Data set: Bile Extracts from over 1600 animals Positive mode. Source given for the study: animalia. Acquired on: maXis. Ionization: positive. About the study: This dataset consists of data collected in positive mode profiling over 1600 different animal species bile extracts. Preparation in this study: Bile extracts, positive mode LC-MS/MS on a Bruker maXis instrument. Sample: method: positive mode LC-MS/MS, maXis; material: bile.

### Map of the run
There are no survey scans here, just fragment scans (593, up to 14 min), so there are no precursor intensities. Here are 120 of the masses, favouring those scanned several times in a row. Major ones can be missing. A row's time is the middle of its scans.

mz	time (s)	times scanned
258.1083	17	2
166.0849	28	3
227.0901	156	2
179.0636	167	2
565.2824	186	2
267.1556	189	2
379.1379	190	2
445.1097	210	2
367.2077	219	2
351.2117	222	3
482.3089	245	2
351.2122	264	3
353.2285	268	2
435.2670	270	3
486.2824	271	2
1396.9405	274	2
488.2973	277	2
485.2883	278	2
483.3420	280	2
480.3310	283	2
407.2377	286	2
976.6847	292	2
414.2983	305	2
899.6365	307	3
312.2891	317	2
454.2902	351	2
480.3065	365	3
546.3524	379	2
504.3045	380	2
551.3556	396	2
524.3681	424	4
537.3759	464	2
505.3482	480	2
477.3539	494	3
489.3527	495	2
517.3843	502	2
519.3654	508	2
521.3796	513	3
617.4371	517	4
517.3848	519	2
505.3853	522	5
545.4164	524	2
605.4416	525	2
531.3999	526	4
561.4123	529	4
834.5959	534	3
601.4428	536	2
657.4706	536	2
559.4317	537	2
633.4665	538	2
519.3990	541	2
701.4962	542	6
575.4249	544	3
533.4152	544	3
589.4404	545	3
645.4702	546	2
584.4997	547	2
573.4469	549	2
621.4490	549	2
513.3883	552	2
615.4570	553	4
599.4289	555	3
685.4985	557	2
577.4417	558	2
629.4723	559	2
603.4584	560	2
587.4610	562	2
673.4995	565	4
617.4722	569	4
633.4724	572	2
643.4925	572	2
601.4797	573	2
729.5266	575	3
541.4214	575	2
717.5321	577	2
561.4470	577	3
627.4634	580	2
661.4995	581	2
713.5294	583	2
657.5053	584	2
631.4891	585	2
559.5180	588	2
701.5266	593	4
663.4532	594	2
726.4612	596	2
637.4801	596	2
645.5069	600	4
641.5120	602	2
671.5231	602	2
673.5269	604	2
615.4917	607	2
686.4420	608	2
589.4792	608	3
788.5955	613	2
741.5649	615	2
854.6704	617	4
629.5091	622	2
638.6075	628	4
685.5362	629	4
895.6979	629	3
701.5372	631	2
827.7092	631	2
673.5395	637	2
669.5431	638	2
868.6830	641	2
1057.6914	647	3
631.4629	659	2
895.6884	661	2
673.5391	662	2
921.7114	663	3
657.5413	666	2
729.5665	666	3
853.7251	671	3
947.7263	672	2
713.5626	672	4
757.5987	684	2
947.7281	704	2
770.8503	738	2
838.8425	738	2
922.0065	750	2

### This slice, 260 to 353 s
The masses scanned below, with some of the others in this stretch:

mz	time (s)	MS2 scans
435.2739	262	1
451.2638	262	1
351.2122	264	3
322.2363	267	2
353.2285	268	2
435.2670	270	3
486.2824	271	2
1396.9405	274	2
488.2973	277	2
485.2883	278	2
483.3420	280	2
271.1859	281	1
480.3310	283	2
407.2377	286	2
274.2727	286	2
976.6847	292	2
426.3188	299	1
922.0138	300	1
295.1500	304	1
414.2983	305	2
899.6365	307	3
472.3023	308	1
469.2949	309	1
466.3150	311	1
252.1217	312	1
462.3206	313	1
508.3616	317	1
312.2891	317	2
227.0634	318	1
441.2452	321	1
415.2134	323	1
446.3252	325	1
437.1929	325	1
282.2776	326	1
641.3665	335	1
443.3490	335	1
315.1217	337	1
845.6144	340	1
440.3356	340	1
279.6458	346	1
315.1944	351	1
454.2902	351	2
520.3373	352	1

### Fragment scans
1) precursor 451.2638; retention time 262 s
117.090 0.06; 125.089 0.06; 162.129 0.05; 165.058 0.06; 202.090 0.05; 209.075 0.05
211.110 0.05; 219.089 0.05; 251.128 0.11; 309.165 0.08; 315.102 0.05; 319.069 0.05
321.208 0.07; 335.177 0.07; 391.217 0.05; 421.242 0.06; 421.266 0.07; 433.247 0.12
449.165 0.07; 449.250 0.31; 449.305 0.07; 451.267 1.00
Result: Ion formula probably C25H39O7+. This scan alone may not settle the call.

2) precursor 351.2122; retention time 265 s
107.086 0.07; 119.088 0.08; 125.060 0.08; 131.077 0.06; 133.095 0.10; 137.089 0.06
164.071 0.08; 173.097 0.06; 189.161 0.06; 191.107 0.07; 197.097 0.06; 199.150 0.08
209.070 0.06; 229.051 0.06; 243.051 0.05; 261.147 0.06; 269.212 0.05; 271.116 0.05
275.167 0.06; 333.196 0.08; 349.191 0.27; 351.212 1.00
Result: Neutral losses: C6H10O5 to 189.161. Small ions: 107.086 C8H11+.

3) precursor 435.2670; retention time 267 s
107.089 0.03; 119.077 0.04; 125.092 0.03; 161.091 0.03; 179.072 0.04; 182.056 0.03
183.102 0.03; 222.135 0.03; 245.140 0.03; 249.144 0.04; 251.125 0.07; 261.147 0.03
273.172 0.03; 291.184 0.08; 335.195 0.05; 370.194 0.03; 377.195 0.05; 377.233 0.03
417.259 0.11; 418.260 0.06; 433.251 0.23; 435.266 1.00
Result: Neutral losses: H2O to 417.259. Ranked ion formulas (unconfirmed): C20H39N2O8+, score 0.23.

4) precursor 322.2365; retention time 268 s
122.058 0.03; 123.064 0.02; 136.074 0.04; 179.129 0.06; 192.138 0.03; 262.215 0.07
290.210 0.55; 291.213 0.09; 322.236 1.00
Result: [M+H]+ of C19H31NO3; a weak lead is methyl 12-(5-hydroxy-6-methyl-2-pyridinyl)dodecanoate, COC(=O)CCCCCCCCCCCc1ccc(O)c(C)n1 or something close to it.
Ranked candidates for C19H31NO3 [M+H]+: methyl 12-(5-hydroxy-6-methyl-2-pyridinyl)dodecanoate, COC(=O)CCCCCCCCCCCc1ccc(O)c(C)n1: 27% | something else: 73%
Annotated peaks: 322.236 precursor | 290.210 C18H28NO2+ (loss of CH4O) | 262.215 C17H28NO+ (loss of C2H4O2) | 192.138 C12H18NO+ (loss of C7H14O2) | 136.074 C8H10NO+ (loss of C11H22O2)

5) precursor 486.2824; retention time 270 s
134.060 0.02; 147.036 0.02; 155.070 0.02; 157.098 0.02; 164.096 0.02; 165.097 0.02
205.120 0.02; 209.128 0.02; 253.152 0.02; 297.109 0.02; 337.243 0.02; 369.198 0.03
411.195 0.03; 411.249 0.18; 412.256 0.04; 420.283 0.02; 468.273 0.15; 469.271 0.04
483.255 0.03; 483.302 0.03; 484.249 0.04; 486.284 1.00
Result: Ion C26H41NNaO6+, likely [M+Na]+ of C26H41NO6; structure open. This scan alone may not settle the call.
Annotated peaks: 486.284 precursor | 468.273 C26H39NNaO5+ (loss of H2O) | 411.249 C24H36NaO4+ (loss of C2H5NO2) | 297.109 C16H18NaO4+ (loss of C10H23NO2) | 155.070 C8H11O3+ | 134.060 C8H8NO+

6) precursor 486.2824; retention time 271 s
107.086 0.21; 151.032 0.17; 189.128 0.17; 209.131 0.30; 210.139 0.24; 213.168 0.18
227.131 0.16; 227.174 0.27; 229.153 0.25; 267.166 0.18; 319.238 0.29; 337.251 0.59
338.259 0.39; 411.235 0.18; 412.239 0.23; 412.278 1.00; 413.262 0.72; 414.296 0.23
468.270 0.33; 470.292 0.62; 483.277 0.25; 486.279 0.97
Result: Ion C26H41NNaO6+, likely [M+Na]+ of C26H41NO6; structure open. This scan alone may not settle the call.
Ranked candidates for C26H41NO6 [M+Na]+: 7-oxo-glycodeoxycholate, CC(CCC(=O)NCC(=O)O)C1CCC2C3C(=O)CC4CC(O)CCC4(C)C3CC(O)C12C: 18% | something else: 82%
Annotated peaks: 486.279 precursor | 468.270 C26H39NNaO5+ (loss of H2O) | 413.262 C24H38NaO4+ (loss of C2H3NO2) | 189.128 C13H17O+ | 107.086 C8H11+

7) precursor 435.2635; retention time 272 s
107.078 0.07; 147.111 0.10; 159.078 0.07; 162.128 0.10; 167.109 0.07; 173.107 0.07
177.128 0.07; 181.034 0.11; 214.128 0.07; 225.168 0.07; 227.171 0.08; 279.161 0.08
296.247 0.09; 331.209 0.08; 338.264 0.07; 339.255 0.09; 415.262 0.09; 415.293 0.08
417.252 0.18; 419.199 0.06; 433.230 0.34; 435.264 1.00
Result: Neutral losses: H2O to 417.252. Small ions: 162.128 C11H16N+, 147.111 C6H15N2O2+.

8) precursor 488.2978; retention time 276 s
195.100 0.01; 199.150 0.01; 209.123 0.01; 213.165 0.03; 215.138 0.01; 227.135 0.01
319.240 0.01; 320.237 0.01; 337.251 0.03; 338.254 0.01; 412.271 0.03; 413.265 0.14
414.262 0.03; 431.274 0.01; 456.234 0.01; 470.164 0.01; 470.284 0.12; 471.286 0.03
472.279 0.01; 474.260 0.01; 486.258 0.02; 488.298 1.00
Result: [M+Na]+ of C26H43NO6; a weak lead is glycocholic acid, CC(CCC(=O)NCC(=O)O)C1CCC2C3C(O)CC4CC(O)CCC4(C)C3CC(O)C12C or something close to it. Class: Steroids and steroid derivatives.
Annotated peaks: 488.298 precursor | 470.284 C26H41NNaO5+ (loss of H2O) | 431.274 C24H40NaO5+ (loss of C2H3NO) | 413.265 C24H38NaO4+ (loss of C2H5NO2) | 412.271 C22H38NO6+ (loss of C4H5Na) | 213.165 C16H21+

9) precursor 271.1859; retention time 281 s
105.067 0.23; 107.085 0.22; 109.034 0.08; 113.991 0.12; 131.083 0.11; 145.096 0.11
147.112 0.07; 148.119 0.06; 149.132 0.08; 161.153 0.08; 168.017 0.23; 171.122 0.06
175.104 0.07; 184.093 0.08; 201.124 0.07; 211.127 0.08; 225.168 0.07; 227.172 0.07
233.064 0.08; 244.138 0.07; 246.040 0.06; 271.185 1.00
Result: Small ions: 161.153 C9H21O2+.

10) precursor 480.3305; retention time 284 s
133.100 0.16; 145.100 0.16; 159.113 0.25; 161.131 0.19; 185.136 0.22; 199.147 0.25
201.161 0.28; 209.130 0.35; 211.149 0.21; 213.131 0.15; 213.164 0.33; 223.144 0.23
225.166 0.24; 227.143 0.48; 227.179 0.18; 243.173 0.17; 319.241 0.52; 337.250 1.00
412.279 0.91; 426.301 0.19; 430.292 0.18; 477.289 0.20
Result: Ion C27H46NO6+, likely [M+H]+ of C27H45NO6; structure open. Class: Steroids and steroid derivatives.
Ranked candidates for C27H45NO6 [M+H]+: COC1CCC2(C)C(C1)CC(O)C1C2CC(O)C2(C)C(C(C)CCC(=O)NCC(=O)O)CCC12: 21% | COC1CC2CC(O)CCC2(C)C2CC(O)C3(C)C(C(C)CCC(=O)NCC(=O)O)CCC3C12: 20% | COC1CC2C(C(O)CC3CC(O)CCC32C)C2CCC(C(C)CCC(=O)NCC(=O)O)C12C: 6% | CC(CCC(=O)NCCC(=O)O)C1CCC2C3C(O)CC4CC(O)CCC4(C)C3CC(O)C12C: 6% | something else: 47%
Annotated peaks: 430.292 C26H40NO4+ | 426.301 C27H40NO3+ (loss of 3 H2O) | 337.250 C24H33O+ | 319.241 C24H31+ | 243.173 C17H23O+ | 227.179 C17H23+ | 227.143 C16H19O+ | 213.164 C16H21+ | 211.149 C16H19+ | 199.147 C15H19+ | 161.131 C12H17+ | 145.100 C11H13+ | 133.100 C10H13+

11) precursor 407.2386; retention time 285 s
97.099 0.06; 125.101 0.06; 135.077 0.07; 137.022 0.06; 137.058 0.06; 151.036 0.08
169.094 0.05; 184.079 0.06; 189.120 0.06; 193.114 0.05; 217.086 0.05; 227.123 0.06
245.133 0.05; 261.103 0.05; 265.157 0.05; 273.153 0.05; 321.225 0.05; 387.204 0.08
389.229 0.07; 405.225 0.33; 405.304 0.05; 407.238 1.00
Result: Ion formula probably C21H36NaO6+. Another ion of the same compound would help confirm this.

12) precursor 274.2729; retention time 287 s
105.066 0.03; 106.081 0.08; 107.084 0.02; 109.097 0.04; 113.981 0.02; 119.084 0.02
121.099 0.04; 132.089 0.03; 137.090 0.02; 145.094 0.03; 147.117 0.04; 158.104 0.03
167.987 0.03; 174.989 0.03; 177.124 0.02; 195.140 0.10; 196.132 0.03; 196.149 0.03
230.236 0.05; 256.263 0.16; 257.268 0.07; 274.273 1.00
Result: Ion formula probably C16H36NO2+.

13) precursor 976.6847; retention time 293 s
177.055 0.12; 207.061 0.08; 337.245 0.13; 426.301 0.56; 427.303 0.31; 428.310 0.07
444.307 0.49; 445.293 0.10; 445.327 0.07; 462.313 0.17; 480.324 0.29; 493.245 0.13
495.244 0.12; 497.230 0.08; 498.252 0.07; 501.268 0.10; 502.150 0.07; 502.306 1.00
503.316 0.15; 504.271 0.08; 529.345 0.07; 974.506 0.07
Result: Ion formula probably C54H94N3O12+. Another ion of the same compound would help confirm this.
Annotated peaks: 428.310 C22H42N3O5+ | 426.301 C27H40NO3+ | 207.061 C6H11N2O6+ | 177.055 C10H9O3+

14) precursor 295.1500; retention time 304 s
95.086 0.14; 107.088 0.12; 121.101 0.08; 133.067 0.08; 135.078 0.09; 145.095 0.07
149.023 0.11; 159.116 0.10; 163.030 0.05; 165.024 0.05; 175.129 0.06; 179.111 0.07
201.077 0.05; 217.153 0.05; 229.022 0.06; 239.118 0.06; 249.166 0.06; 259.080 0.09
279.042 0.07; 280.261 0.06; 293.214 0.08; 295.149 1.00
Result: Ion formula probably C23H19+. May be an in-source fragment.

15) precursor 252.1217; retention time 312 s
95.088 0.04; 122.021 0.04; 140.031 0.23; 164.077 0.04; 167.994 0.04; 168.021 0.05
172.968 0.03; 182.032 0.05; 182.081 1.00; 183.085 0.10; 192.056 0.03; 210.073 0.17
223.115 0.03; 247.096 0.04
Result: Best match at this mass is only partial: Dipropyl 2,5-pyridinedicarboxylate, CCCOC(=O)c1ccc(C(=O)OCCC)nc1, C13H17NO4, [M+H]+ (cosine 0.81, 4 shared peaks).

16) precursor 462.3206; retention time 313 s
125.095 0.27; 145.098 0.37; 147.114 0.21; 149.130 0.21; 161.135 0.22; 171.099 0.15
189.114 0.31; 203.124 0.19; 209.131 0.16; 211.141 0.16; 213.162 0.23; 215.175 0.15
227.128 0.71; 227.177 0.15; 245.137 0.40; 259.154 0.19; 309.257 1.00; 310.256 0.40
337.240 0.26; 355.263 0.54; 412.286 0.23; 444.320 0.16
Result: Ion formula probably C27H44NO5+.
Annotated peaks: 412.286 C26H38NO3+ | 355.263 C24H35O2+ (loss of C3H9NO3) | 309.257 C23H33+ (loss of C4H11NO5) | 259.154 C13H23O5+ | 245.137 C12H21O5+ | 227.177 C17H23+ | 227.128 C12H19O4+ | 213.162 C16H21+ | 209.131 C16H17+ | 125.095 C8H13O+

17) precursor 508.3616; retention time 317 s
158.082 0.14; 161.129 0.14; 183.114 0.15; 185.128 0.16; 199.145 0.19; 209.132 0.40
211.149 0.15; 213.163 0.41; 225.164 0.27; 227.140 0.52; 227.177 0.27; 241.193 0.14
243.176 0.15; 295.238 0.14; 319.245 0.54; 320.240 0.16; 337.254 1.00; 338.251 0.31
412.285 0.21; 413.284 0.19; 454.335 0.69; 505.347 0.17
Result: The ion is C29H50NO6+. Class: Steroids and steroid derivatives.
Annotated peaks: 454.335 C29H44NO3+ (loss of 3 H2O) | 412.285 C26H38NO3+ | 338.251 C16H36NO6+ (loss of C13H14) | 320.240 C16H34NO5+ (loss of C13H16O) | 319.245 C17H35O5+ (loss of C12H15NO) | 243.176 C17H23O+ | 241.193 C18H25+ | 225.164 C17H21+ | 213.163 C16H21+ | 211.149 C16H19+ | 209.132 C16H17+ | 158.082 C7H12NO3+

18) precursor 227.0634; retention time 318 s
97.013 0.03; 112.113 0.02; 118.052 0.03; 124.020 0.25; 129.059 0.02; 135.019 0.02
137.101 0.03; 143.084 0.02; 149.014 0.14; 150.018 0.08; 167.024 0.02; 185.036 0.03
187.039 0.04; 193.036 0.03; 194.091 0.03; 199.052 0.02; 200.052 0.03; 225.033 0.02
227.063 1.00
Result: The ion is C13H11N2S+. This scan alone may not settle the call.

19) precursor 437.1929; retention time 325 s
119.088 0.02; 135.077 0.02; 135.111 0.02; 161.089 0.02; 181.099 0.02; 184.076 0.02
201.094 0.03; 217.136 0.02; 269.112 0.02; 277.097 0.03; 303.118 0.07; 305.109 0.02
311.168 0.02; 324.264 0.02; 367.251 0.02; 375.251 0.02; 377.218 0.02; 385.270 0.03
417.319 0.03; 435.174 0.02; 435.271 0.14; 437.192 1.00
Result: Ion formula probably C24H30NaO6+. This scan alone may not settle the call.

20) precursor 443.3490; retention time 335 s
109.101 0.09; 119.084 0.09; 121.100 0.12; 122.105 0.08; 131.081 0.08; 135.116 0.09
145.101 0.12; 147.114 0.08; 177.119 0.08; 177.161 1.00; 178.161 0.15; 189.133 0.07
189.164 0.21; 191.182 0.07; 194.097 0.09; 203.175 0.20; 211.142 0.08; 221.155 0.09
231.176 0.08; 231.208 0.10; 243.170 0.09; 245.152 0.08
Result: The ion is C29H47O3+. This scan alone may not settle the call. Some main peaks are unassigned, so the spectrum may be mixed.

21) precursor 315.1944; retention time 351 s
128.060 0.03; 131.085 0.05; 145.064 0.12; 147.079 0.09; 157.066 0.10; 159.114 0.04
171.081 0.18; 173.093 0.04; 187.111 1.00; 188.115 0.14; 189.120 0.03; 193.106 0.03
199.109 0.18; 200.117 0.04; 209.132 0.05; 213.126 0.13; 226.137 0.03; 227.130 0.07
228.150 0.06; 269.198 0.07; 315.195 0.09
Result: [M+H]+ of C20H26O3; best candidate, uncertain: CC(C)c1ccc2c(c1)C(=O)CC1C(C)(C(=O)O)CCCC21C.
Ranked candidates for C20H26O3 [M+H]+: CC(C)c1ccc2c(c1)C(=O)CC1C(C)(C(=O)O)CCCC21C: 64% | CC(C)c1ccc2c(c1)C(=O)CC1C(C)(C)CCCC21C(=O)O: 6% | CC(C)c1ccc2c(c1)C(=O)CC1C(C)(OC=O)CCCC21C: 5% | CC(C)c1ccc2c(c1)CC(=O)C1C(C)(C(=O)O)CCCC21C: 4% | CC(C)c1ccc2c(c1)C(=O)CC1(C)C(C(=O)O)CCCC21C: 4% | something else: 17%
Annotated peaks: 315.195 precursor | 213.126 C15H17O+ (loss of C5H10O2) | 209.132 C16H17+ (loss of C4H10O3) | 187.111 C13H15O+ (loss of C7H12O2) | 171.081 C12H11O+ (loss of C8H16O2) | 147.079 C10H11O+ (loss of C10H16O2) | 145.064 C10H9O+ (loss of C10H18O2) | 131.085 C10H11+ (loss of C10H16O3)

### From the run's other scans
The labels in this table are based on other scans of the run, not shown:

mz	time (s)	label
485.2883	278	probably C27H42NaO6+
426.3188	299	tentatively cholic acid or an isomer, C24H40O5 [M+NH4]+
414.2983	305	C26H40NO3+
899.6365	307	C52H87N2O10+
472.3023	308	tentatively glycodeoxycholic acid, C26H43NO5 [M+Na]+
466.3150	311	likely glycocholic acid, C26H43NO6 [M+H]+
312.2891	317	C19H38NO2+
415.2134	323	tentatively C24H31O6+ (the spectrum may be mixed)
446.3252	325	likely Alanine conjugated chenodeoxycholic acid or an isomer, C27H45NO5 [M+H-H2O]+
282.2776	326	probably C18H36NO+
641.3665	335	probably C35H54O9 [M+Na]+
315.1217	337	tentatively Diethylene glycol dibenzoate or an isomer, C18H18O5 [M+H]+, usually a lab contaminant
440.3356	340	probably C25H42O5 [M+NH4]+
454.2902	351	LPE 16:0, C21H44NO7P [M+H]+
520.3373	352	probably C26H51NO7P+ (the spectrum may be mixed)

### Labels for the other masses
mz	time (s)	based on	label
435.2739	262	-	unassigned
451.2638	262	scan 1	tentatively C25H39O7+
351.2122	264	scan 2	unassigned
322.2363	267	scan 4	tentatively methyl 12-(5-hydroxy-6-methyl-2-pyridinyl)dodecanoate or an isomer, C19H31NO3 [M+H]+
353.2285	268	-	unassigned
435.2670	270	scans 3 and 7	unassigned
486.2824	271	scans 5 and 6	probably C26H41NO6 [M+Na]+
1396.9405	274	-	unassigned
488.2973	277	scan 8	tentatively glycocholic acid or an isomer, C26H43NO6 [M+Na]+
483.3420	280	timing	probably [M+NH4]+ of the molecule that gives 488.2973 (tentatively glycocholic acid or an isomer)
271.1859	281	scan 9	unassigned
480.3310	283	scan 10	probably C27H45NO6 [M+H]+
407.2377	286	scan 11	tentatively C21H36NaO6+
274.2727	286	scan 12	tentatively C16H36NO2+
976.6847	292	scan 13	tentatively C54H94N3O12+
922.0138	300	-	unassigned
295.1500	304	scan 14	tentatively C23H19+
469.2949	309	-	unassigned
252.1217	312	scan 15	unassigned
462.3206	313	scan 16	tentatively C27H44NO5+
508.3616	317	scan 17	C29H50NO6+
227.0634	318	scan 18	probably C13H11N2S+
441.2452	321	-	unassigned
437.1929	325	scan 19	tentatively C24H30NaO6+
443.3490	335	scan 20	probably C29H47O3+ (the spectrum may be mixed)
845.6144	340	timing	probably [2M+H]+ of the molecule that gives 440.3356 (C25H42O5)
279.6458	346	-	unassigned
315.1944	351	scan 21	tentatively CC(C)c1ccc2c(c1)C(=O)CC1C(C)(C(=O)O)CCCC21C, C20H26O3 [M+H]+

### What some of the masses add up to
- At 277 s, 2 masses probably come from one molecule, tentatively glycocholic acid or an isomer (C26H43NO6): 488.2973 [M+Na]+ and 483.3420 [M+NH4]+.
- At 340 s, 2 masses probably come from one molecule, C25H42O5: 440.3356 [M+NH4]+ and 845.6144 [2M+H]+.